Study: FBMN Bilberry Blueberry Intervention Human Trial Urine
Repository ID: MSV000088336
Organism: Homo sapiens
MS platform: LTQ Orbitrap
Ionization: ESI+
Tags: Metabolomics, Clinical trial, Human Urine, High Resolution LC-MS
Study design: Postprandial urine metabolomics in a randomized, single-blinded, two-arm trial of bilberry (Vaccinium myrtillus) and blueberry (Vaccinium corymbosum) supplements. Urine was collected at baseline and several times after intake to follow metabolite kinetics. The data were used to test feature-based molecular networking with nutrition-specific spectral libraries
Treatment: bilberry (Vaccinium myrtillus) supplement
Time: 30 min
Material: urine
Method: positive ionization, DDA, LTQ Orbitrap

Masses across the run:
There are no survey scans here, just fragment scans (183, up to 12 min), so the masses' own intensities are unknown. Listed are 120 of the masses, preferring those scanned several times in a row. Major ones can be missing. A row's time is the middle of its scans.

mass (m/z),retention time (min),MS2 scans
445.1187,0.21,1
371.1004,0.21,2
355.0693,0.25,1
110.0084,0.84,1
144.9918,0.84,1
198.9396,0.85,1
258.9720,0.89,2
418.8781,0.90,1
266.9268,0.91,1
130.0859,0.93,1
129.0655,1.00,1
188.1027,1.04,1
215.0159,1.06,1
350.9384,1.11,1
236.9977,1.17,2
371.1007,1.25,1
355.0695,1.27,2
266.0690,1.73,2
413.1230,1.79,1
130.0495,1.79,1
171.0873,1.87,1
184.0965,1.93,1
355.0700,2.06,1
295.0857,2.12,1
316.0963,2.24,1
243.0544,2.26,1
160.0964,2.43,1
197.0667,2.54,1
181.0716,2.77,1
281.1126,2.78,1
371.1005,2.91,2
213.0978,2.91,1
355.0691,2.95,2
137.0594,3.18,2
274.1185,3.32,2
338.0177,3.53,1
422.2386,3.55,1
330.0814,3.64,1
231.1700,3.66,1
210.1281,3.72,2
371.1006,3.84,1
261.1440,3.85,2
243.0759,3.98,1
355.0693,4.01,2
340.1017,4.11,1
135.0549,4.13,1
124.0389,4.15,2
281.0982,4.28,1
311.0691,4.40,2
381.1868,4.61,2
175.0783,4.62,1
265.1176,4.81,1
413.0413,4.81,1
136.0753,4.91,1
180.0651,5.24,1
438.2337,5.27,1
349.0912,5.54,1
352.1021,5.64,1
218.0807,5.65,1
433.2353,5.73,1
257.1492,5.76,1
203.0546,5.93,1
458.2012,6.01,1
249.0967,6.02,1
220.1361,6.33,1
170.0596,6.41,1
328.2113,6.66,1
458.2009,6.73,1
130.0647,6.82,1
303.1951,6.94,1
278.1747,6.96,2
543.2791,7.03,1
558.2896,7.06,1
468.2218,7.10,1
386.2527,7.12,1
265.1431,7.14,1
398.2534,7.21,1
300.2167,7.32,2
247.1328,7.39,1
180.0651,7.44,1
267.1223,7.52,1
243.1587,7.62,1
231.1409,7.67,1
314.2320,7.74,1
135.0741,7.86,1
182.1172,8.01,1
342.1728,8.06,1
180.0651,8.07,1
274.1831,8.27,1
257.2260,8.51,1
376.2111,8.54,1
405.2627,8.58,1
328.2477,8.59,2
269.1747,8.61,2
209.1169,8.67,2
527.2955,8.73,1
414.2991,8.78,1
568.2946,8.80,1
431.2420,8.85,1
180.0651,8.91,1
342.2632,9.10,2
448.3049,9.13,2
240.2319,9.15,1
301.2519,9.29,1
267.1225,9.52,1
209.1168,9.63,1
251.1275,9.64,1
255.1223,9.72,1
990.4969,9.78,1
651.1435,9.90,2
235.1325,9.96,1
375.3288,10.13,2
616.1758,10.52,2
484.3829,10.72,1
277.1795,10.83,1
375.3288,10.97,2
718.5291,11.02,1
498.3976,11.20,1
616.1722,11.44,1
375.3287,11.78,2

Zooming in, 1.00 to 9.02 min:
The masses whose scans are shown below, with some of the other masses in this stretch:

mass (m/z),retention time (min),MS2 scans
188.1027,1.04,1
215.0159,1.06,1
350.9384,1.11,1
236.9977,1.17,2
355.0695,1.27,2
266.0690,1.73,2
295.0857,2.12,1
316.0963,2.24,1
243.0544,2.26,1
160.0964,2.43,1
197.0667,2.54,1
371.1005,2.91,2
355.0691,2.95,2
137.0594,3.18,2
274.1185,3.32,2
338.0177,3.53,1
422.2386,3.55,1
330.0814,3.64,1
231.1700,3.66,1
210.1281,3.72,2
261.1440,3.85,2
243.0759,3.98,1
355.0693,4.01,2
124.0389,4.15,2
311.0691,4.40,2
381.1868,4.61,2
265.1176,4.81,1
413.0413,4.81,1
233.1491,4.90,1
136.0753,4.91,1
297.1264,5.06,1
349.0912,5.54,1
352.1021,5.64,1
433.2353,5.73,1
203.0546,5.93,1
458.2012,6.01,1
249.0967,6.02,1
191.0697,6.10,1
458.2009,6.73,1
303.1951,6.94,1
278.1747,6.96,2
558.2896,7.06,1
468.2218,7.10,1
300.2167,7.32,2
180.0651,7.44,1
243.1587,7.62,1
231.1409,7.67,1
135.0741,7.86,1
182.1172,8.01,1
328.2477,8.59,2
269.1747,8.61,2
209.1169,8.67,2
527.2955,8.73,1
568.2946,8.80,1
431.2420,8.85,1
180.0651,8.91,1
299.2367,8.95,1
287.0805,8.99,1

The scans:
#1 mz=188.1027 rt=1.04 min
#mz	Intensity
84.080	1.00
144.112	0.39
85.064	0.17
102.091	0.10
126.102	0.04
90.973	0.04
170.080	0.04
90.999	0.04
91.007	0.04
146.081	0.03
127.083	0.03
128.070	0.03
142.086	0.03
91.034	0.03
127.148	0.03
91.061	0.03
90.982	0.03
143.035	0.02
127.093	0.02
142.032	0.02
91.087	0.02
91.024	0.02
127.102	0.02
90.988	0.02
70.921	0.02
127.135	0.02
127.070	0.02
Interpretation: The ion is C7H14N3O3+. (p = 1.00).
Peaks:
144.112 = C6H14N3O+ (CO2 lost)
126.102 = C6H12N3+ (CH2O3 lost)
102.091 = C5H12NO+ (C2H2N2O2 lost)
85.064 = C5H9O+ (C2H5N3O2 lost)
84.080 = C5H10N+ (C2H4N2O3 lost)
Ranked candidates for C7H13N3O3 [M+H]+:
5-guanidino-3-methyl-2-oxopentanoic acid, CC(CCNC(=N)N)C(=O)C(=O)O: 15%
6-(diaminomethylideneamino)-2-oxohexanoic acid, NC(N)=NCCCCC(=O)C(=O)O: 11%
none of these: 74%

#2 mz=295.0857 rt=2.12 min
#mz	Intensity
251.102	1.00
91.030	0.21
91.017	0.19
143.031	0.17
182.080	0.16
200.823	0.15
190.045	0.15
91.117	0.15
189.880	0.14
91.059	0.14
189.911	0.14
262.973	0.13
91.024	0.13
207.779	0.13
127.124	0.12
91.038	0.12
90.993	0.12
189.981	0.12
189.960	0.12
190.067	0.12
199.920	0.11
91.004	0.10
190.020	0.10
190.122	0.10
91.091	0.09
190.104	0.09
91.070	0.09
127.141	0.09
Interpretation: No confident formula. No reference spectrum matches.

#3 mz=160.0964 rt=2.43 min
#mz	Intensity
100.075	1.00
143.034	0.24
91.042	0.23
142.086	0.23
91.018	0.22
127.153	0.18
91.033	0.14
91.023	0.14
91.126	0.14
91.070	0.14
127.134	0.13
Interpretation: Ion C7H14NO3+, likely [M+H]+ of C7H13NO3; structure open. (p = 0.97).
Peaks:
142.086 = C7H12NO2+ (H2O lost)
100.075 = C5H10NO+ (C2H4O2 lost)
91.042 = C6H5N+•
Ranked candidates for C7H13NO3 [M+H]+:
C2:0 N-Acyl 5-aminovaleric acid, CC(=O)NCCCCC(=O)O: 47%
COC(=O)C1CC(O)CCN1: 3%
none of these: 50%

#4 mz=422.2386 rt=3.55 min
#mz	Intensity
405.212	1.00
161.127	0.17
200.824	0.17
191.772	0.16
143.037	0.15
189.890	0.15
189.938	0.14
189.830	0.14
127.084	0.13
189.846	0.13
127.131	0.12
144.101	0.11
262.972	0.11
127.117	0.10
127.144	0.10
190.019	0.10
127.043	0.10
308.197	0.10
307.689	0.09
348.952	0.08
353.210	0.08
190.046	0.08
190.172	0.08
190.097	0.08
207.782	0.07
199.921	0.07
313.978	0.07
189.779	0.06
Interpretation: Neutral losses: NH3 to 405.212. Ranked ion formulas (unconfirmed): C19H36NO9+, score 0.11. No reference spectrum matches.

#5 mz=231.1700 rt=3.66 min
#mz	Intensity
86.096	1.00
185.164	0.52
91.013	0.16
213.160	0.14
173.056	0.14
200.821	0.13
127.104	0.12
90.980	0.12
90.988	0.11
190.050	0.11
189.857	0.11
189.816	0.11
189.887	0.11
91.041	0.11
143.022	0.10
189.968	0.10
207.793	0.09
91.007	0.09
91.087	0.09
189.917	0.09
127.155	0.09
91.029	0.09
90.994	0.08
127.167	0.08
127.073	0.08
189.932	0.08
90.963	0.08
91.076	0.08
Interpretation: Ion C11H23N2O3+, likely [M+H]+ of C11H22N2O3; structure open. (p = 0.80). Class: Carboxylic acids and derivatives.
Peaks:
213.160 = C11H21N2O2+ (H2O lost)
185.164 = C10H21N2O+ (CH2O2 lost)
91.087 = C3H11N2O+ (C8H12O2 lost)
91.041 = C6H5N+•
91.029 = C5H3N2+
86.096 = C5H12N+ (C6H11NO3 lost)
Ranked candidates for C11H22N2O3 [M+H]+:
H-Ile-Val-OH, CCC(C)C(N)C(=O)NC(C(=O)O)C(C)C: 13%
Leucylvaline, CC(C)CC(N)C(=O)NC(C(=O)O)C(C)C: 7%
none of these: 80%

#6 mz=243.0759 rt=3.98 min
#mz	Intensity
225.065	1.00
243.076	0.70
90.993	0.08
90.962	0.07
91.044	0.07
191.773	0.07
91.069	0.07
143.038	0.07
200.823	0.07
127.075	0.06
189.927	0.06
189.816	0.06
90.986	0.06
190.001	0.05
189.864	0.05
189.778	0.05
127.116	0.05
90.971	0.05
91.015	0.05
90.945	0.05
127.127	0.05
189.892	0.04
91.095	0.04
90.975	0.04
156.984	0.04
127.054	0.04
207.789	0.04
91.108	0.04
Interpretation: [M+H]+ of C13H10N2O3; best candidate, uncertain: 2-(4-hydroxyphenylazo)benzoic acid, O=C(O)c1ccccc1N=Nc1ccc(O)cc1. (p = 0.56).
Peaks:
243.076 = precursor
225.065 = C13H9N2O2+ (H2O lost)
127.054 = C10H7+ (C3H4N2O3 lost)
Ranked candidates for C13H10N2O3 [M+H]+:
2-(4-hydroxyphenylazo)benzoic acid, O=C(O)c1ccccc1N=Nc1ccc(O)cc1: 56%
2-hydroxy-5-phenyldiazenylbenzoic acid, O=C(O)c1cc(N=Nc2ccccc2)ccc1O: 3%
none of these: 41%

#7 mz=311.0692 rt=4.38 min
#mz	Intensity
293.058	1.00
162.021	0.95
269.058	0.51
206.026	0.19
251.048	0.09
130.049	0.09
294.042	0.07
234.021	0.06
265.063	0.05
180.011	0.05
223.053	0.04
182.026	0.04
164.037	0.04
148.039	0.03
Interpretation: Ion C13H15N2O5S+, likely [M+H]+ of C13H14N2O5S; structure open. (p = 0.92). Class: Carboxylic acids and derivatives.
Peaks:
294.042 = C13H12NO5S+ (NH3 lost)
293.058 = C13H13N2O4S+ (H2O lost)
269.058 = C11H13N2O4S+ (C2H2O lost)
265.063 = C12H13N2O3S+ (CH2O2 lost)
251.048 = C11H11N2O3S+ (C2H4O2 lost)
234.021 = C11H8NO3S+ (C2H7NO2 lost)
223.053 = C10H11N2O2S+ (C3H4O3 lost)
206.026 = C10H8NO2S+ (C3H7NO3 lost)
182.026 = C8H8NO2S+ (C5H7NO3 lost)
180.011 = C8H6NO2S+ (C5H9NO3 lost)
162.021 = C5H8NO3S+ (C8H7NO2 lost)
130.049 = C5H8NO3+ (C8H7NO2S lost)

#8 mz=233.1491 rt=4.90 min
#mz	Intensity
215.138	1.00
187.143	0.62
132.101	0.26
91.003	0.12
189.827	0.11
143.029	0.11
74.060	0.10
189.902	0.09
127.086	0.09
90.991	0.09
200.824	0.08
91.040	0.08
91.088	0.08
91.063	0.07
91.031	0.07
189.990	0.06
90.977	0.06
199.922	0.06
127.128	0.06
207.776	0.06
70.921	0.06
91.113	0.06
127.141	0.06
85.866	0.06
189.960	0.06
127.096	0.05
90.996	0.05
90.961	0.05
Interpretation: The ion is C10H21N2O4+. (p = 0.99). Class: Carboxylic acids and derivatives.
Peaks:
215.138 = C10H19N2O3+ (H2O lost)
187.143 = C9H19N2O2+ (CH2O2 lost)
132.101 = C6H14NO2+ (C4H7NO2 lost)
127.086 = C6H11N2O+ (C4H10O3 lost)
91.003 = C2H3O4+ (C8H18N2 lost)
74.060 = C3H8NO+ (C7H13NO3 lost)

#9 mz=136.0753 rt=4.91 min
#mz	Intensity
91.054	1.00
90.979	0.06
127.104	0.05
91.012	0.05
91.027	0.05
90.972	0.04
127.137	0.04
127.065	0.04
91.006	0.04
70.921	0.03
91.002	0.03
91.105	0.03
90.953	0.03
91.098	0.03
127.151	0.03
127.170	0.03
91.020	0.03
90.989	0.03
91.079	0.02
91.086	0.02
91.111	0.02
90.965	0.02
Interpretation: The ion is C8H10NO+. (p = 0.98).
Peaks:
91.054 = C7H7+ (CH3NO lost)

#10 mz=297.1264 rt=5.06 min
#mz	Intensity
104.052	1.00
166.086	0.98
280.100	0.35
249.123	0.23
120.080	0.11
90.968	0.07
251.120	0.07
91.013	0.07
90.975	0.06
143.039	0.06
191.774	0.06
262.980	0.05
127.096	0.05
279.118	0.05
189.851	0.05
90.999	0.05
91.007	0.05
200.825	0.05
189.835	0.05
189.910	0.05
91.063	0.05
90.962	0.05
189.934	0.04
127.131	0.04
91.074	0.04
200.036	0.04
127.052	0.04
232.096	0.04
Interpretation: Ion C14H21N2O3S+, likely [M+H]+ of C14H20N2O3S; structure open. (p = 0.98).
Peaks:
280.100 = C14H18NO3S+ (NH3 lost)
251.120 = C13H19N2OS+ (CH2O2 lost)
249.123 = C13H17N2O3+ (CH4S lost)
232.096 = C13H14NO3+
166.086 = C9H12NO2+ (C5H9NOS lost)
120.080 = C8H10N+ (C6H11NO3S lost)
104.052 = C4H10NS+ (C10H11NO3 lost)

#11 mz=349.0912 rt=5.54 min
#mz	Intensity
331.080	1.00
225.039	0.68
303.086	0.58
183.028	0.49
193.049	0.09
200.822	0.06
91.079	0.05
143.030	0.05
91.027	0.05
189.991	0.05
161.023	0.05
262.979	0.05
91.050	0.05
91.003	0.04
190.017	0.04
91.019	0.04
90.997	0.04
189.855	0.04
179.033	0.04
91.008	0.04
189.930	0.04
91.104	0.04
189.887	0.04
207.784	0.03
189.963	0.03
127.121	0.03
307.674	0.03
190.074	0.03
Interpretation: Ion C17H17O8+, likely [M+H]+ of C17H16O8; structure open. (p = 0.77).
Peaks:
331.080 = C17H15O7+ (H2O lost)
303.086 = C16H15O6+ (CH2O2 lost)
225.039 = C10H9O6+ (C7H8O2 lost)
193.049 = C10H9O4+ (C7H8O4 lost)
183.028 = C8H7O5+ (C9H10O3 lost)
179.033 = C9H7O4+ (C8H10O4 lost)
161.023 = C9H5O3+ (C8H12O5 lost)
91.003 = C2H3O4+
Ranked candidates for C17H16O8 [M+H]+:
COc1cc(O)c(C(C=O)C(O)CO)c2oc(=O)c3c(c12)CCC3=O: 12%
COc1cc(O)c(C(CO)C(O)C=O)c2oc(=O)c3c(c12)CCC3=O: 6%
COc1cc(O)c2c(c1OC)OC(c1ccc(O)c(O)c1)C(O)C2=O: 3%
none of these: 79%

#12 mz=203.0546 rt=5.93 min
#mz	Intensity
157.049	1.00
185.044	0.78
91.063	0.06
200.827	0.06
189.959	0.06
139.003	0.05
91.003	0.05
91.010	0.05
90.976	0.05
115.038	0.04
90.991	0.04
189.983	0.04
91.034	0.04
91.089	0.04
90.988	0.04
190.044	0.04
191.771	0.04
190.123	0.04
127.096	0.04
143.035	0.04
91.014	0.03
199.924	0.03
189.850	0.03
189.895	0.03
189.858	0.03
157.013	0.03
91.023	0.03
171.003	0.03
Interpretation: Ion C8H11O6+, likely [M+H]+ of C8H10O6; structure open. (p = 0.74).
Peaks:
185.044 = C8H9O5+ (H2O lost)
157.049 = C7H9O4+ (CH2O2 lost)
115.038 = C5H7O3+ (C3H4O3 lost)
91.003 = C2H3O4+ (C6H8O2 lost)

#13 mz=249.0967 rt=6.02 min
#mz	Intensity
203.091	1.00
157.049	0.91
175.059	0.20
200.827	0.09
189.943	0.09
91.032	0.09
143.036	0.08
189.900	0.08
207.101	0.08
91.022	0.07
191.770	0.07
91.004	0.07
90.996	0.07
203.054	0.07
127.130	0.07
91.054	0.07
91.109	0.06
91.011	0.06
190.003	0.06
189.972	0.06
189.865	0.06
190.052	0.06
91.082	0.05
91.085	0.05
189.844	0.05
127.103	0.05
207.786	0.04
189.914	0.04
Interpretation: Ion C10H17O7+, likely [M+H]+ of C10H16O7; structure open. (p = 0.82).
Peaks:
203.091 = C9H15O5+ (CH2O2 lost)
203.054 = C8H11O6+ (C2H6O lost)
175.059 = C7H11O5+ (C3H6O2 lost)
157.049 = C7H9O4+ (C3H8O3 lost)
91.054 = C7H7+

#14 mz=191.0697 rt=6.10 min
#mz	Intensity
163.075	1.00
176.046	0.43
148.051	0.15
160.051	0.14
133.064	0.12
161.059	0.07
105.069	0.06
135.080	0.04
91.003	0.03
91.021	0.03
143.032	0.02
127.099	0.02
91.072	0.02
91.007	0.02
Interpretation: The ion is C11H11O3+. (p = 1.00). Class: Cinnamic acids and derivatives.
Peaks:
176.046 = C10H8O3+•
163.075 = C10H11O2+ (CO lost)
161.059 = C10H9O2+ (CH2O lost)
160.051 = C10H8O2+•
148.051 = C9H8O2+•
133.064 = C9H9O+ (C2H2O2 lost)
105.069 = C8H9+ (C3H2O3 lost)

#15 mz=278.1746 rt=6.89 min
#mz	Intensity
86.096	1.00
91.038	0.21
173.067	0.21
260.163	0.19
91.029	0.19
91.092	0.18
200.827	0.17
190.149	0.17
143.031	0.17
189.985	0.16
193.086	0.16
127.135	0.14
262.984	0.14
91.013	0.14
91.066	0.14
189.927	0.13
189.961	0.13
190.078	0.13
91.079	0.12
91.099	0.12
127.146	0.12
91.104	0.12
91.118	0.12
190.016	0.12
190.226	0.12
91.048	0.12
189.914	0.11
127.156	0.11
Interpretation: The ion is C16H24NO3+. Much of the strong signal is not assigned to this ion.

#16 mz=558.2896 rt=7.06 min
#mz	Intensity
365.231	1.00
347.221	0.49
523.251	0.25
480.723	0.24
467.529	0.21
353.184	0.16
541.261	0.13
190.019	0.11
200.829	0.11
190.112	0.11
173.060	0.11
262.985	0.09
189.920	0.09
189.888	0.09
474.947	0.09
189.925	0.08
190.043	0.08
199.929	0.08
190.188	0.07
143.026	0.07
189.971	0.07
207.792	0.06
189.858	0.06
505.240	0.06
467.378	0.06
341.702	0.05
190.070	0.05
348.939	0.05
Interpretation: Ion formula probably C27H44NO11+. (p = 0.81).
Peaks:
523.251 = C27H39O10+ (H2O + NH3 lost)
365.231 = C21H33O5+ (C6H11NO6 lost)
347.221 = C21H31O4+
190.070 = C7H12NO5+
173.060 = C11H9O2+

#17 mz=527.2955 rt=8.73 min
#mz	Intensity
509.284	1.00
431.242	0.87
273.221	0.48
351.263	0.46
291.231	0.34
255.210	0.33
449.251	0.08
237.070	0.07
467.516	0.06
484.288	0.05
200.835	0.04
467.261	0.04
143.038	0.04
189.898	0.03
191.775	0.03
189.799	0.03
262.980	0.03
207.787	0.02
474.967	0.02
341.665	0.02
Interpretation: Neutral losses: H2O to 509.284, C6H8O6 to 351.263. Ranked ion formulas (unconfirmed): C26H43N2O9+, score 0.89. If C26H43N2O9+: peaks explained: 509.284 C26H41N2O8+, 484.288 C25H42NO8+, 467.261 C25H39O8+, 449.251 C25H37O7+, 431.242 C25H35O6+, 351.263 C20H35N2O3+, 291.231 C19H31O2+, 273.221 C19H29O+, 255.210 C19H27+, 237.070 C7H13N2O7+. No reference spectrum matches.

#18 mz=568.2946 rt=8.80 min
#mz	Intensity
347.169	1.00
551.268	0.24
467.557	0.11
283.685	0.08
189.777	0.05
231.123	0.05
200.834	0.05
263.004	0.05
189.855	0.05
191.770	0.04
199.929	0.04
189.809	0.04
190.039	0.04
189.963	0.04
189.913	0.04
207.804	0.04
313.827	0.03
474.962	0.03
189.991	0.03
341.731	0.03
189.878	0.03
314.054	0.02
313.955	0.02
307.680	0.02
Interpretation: Neutral losses: NH3 to 551.268. No confident formula. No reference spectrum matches.

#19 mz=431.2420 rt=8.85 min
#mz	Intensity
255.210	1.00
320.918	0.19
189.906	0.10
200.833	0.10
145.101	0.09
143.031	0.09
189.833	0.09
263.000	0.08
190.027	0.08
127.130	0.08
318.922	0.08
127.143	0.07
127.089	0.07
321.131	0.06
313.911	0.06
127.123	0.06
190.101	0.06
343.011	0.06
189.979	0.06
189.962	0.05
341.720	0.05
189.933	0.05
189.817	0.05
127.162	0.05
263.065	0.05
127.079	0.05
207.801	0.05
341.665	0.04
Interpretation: Ion formula probably C25H35O6+. (p = 0.81).
Peaks:
255.210 = C19H27+ (C6H8O6 lost)
145.101 = C11H13+

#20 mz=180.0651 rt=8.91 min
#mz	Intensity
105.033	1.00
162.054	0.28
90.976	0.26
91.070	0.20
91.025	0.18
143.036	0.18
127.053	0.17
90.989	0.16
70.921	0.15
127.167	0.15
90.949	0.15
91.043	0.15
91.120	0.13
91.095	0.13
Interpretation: Ion C9H10NO3+, likely [M+H]+ of C9H9NO3; structure open. Much of the strong signal is not assigned to this ion.

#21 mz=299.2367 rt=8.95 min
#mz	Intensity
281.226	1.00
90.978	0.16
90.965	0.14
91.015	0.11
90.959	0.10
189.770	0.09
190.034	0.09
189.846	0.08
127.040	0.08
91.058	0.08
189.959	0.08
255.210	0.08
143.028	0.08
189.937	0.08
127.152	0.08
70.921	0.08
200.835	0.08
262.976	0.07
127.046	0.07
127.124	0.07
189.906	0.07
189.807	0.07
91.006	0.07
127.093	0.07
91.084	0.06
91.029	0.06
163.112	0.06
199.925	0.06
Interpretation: Ion formula probably C21H31O+. (p = 0.81).
Peaks:
281.226 = C21H29+ (H2O lost)
255.210 = C19H27+ (C2H4O lost)
163.112 = C11H15O+ (C10H16 lost)

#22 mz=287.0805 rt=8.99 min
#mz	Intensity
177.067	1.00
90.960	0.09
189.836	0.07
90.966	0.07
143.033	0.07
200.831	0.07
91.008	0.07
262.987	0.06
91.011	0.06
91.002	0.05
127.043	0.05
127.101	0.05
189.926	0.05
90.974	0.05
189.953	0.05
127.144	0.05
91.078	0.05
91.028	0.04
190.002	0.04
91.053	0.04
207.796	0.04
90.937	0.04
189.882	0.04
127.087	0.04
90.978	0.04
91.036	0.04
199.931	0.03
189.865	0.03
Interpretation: Ion C9H21O6P2+, likely [M+H]+ of C9H20O6P2; structure open. (p = 0.73).
Peaks:
177.067 = C7H14O3P+ (C2H7O3P lost)
91.053 = C7H7+
Ranked candidates for C9H20O6P2 [M+H]+:
CCC1(COP(C)(=O)OC)COP(C)(=O)OC1: 38%
none of these: 62%

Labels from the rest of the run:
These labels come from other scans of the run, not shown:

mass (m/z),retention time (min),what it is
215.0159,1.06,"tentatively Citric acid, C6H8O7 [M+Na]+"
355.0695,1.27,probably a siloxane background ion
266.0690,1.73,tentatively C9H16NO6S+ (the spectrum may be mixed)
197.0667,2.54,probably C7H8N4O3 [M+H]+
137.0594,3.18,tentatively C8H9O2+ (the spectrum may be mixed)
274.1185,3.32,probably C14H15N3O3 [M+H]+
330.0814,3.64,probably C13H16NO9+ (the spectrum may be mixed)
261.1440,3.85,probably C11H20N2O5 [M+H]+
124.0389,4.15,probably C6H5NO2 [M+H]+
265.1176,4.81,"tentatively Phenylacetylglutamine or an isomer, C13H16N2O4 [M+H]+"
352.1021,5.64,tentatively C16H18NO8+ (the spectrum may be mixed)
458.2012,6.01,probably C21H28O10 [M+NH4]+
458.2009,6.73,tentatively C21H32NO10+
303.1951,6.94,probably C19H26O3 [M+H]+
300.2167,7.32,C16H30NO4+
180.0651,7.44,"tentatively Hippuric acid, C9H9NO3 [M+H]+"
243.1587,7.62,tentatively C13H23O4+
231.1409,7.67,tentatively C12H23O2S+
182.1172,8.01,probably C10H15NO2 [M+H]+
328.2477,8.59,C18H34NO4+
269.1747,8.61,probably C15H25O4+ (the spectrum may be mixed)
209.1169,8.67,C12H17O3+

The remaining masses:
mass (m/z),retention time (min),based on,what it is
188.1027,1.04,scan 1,C7H14N3O3+
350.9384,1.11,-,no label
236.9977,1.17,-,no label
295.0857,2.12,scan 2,no label
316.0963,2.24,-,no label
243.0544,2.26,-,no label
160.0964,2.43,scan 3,probably C7H13NO3 [M+H]+
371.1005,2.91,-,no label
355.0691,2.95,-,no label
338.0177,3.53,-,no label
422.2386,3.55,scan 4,no label
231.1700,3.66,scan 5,probably C11H22N2O3 [M+H]+
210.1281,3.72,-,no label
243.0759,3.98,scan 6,"tentatively 2-(4-hydroxyphenylazo)benzoic acid, C13H10N2O3 [M+H]+"
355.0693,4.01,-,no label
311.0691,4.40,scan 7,probably C13H14N2O5S [M+H]+
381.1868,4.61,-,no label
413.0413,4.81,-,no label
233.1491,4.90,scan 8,C10H21N2O4+
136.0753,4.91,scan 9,C8H10NO+
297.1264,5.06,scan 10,probably C14H20N2O3S [M+H]+
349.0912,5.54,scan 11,probably C17H16O8 [M+H]+
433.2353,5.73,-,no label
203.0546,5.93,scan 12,probably C8H10O6 [M+H]+
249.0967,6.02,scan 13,probably C10H16O7 [M+H]+
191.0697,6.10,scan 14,C11H11O3+
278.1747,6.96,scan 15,probably C16H24NO3+ (the spectrum may be mixed)
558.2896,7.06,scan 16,tentatively C27H44NO11+
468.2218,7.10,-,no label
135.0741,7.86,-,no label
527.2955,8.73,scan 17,no label
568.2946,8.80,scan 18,no label
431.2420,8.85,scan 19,tentatively C25H35O6+
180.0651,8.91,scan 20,probably C9H9NO3 [M+H]+ (the spectrum may be mixed)
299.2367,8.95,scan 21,tentatively C21H31O+
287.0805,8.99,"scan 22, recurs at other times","probably C9H20O6P2 [M+H]+ (perhaps background, or a peak's tail)"